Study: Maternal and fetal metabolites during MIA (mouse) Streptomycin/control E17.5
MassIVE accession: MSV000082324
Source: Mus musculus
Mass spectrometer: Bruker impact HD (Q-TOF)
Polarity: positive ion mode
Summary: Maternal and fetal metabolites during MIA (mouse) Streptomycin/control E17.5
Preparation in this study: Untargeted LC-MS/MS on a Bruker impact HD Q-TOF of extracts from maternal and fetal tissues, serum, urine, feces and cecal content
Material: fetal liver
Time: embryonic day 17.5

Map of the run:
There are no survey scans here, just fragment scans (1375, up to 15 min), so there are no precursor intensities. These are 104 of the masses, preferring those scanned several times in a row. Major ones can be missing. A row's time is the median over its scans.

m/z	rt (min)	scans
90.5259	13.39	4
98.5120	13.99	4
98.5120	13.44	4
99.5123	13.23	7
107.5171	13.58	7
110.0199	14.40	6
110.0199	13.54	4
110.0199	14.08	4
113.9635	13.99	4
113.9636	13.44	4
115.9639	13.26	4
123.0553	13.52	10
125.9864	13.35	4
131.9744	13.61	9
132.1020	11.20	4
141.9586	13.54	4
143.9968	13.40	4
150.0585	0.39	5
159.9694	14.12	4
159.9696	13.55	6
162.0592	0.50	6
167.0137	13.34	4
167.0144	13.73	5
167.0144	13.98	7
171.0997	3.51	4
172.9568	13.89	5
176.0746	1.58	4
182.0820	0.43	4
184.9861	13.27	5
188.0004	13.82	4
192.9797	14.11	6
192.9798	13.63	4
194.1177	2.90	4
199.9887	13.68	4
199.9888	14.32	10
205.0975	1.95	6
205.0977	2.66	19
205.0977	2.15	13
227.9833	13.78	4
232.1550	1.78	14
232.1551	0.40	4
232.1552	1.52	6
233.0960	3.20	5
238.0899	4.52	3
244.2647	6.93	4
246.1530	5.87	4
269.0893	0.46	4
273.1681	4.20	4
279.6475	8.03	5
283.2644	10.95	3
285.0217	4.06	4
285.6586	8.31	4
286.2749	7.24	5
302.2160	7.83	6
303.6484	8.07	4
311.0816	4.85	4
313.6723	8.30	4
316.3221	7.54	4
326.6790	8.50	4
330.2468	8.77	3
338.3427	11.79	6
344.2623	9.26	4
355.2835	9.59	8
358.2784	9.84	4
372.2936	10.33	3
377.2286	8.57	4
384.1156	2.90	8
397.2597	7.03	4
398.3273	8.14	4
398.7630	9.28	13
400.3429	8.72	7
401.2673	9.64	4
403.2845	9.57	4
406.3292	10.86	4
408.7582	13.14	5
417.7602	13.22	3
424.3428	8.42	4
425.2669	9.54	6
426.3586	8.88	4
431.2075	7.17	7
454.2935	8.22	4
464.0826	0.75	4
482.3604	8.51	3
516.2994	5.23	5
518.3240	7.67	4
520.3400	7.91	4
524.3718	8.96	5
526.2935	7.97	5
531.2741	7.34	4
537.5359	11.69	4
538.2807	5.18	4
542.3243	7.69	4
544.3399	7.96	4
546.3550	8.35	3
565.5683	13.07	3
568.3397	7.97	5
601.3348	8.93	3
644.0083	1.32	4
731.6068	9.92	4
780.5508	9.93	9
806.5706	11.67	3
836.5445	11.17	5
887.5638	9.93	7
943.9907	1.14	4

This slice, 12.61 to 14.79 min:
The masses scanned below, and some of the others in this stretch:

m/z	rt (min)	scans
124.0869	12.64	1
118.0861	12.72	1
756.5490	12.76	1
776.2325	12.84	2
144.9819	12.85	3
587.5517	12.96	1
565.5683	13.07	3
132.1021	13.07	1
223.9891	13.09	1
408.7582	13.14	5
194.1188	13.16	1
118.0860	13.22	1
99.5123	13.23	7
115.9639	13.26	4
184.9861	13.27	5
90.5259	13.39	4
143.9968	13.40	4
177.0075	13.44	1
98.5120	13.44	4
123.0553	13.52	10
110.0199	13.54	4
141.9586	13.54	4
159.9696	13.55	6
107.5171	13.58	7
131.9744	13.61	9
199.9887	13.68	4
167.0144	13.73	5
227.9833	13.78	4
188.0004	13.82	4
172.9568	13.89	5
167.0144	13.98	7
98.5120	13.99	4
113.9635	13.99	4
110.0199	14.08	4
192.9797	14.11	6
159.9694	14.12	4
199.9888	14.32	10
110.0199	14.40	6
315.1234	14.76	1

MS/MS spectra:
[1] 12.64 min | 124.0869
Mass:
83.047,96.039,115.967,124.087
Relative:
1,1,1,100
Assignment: Tentative composition C6H10N3+.

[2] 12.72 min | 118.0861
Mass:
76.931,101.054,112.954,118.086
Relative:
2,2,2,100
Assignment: Composition C5H12NO2+; not identified further.

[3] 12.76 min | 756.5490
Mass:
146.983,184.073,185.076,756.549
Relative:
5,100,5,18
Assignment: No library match. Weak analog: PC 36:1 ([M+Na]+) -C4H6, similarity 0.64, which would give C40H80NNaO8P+. No formula scored well.

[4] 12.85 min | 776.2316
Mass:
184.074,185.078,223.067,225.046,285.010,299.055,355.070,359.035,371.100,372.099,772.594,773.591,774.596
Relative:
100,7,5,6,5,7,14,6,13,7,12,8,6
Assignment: Likely siloxane background ion. This scan alone may not settle the call.

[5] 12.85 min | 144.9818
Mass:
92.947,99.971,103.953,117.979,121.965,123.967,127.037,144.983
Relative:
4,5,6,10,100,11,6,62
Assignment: Likely inorganic or metal-containing ion. This scan alone may not settle the call.

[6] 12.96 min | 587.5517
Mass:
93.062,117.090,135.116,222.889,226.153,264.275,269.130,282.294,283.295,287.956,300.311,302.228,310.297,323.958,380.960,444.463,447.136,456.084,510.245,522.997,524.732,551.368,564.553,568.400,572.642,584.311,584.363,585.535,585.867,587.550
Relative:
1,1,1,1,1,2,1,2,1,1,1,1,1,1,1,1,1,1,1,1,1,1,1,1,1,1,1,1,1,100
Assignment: Tentative composition C36H72N2NaO2+. Another ion of the same compound would help confirm this.

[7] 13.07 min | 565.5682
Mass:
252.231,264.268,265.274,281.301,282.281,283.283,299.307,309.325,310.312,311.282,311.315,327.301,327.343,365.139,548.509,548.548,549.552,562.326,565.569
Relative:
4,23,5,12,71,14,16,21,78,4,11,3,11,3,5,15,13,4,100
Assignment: Tentatively N-[2-(hexadecanoylamino)ethyl]octadecanamide, CCCCCCCCCCCCCCCCCC(=O)NCCNC(=O)CCCCCCCCCCCCCCC or a related isomer (C36H72N2O2, [M+H]+).
Peaks: 252.231: C16H30NO+ | 264.268: C18H34N+ | 282.281: C18H36NO+ | 299.307: C18H39N2O+ | 309.325: C20H41N2+ | 310.312: C20H40NO+ | 327.301: C19H39N2O2+ | 565.569: C36H73N2O2+ precursor
Possible structures for C36H72N2O2 [M+H]+ (probability): N-[2-(hexadecanoylamino)ethyl]octadecanamide, CCCCCCCCCCCCCCCCCC(=O)NCCNC(=O)CCCCCCCCCCCCCCC, p=0.41 | something else, p=0.59

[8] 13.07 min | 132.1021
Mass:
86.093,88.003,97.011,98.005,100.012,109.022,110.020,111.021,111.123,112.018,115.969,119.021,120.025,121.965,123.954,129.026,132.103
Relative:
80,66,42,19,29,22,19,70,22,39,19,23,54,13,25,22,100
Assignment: Composition C6H14NO2+; not identified further. Much of the strong signal is not assigned to this ion.

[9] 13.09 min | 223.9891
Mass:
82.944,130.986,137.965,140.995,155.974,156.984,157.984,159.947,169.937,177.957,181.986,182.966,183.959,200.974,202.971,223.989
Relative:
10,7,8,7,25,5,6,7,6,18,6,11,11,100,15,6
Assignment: Likely inorganic or metal-containing ion.

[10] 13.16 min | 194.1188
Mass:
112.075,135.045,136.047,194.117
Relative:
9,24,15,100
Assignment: Tentative composition C11H16NO2+.
Peaks: 112.075: C6H10NO+ (loss of C5H6O) | 135.045: C8H7O2+ (loss of C3H9N) | 194.117: C11H16NO2+ precursor

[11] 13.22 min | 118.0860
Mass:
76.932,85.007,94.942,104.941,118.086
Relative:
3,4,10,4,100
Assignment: Tentative composition C5H12NO2+. This scan alone may not settle the call.

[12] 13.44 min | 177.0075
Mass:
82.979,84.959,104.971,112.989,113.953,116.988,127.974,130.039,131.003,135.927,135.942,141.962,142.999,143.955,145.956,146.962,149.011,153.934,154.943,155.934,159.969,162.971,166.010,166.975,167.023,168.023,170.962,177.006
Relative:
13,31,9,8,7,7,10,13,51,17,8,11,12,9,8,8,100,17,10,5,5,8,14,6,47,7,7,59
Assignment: Likely metal adduct ion. This scan alone may not settle the call.

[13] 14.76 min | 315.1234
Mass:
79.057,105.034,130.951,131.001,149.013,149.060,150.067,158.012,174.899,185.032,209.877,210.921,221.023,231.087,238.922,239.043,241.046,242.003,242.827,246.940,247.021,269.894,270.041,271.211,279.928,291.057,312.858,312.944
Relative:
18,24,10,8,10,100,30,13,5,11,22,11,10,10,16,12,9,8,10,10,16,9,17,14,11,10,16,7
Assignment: C18H19O5+; most likely C18H18O5 as [M+H]+. No structure assigned. Much of the strong signal is not assigned to this ion.

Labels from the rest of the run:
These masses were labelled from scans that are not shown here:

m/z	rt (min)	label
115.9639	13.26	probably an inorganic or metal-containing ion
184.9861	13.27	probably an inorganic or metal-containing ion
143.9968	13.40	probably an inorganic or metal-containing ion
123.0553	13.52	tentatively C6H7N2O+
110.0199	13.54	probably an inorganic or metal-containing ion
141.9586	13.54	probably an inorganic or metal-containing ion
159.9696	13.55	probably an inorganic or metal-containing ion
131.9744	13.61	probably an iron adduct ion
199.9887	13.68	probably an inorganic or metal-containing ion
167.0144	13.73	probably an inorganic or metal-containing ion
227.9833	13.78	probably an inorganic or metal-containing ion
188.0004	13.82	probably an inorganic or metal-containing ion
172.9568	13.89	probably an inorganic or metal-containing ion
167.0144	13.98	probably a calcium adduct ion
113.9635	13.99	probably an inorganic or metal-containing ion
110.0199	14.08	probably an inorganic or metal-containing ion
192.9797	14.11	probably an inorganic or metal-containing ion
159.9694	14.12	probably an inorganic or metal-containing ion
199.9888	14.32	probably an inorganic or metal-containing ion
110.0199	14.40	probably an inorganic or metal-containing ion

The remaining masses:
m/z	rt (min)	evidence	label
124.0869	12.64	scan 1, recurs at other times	tentatively C6H10N3+ (perhaps background, or a peak's tail)
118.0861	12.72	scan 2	probably C5H12NO2+
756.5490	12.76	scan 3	unassigned
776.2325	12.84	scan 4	probably a siloxane background ion
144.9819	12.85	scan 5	probably an inorganic or metal-containing ion
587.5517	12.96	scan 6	tentatively C36H72N2NaO2+
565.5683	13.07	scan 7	tentatively N-[2-(hexadecanoylamino)ethyl]octadecanamide or an isomer, C36H72N2O2 [M+H]+, usually a lab contaminant
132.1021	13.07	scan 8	probably C6H14NO2+ (the spectrum may be mixed)
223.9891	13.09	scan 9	probably an inorganic or metal-containing ion
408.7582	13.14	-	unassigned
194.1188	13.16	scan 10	tentatively C11H16NO2+
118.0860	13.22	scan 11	tentatively C5H12NO2+
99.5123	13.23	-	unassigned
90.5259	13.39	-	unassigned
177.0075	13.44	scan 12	probably a metal adduct ion
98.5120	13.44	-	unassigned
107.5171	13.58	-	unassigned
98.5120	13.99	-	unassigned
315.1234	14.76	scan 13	probably C18H18O5 [M+H]+ (the spectrum may be mixed)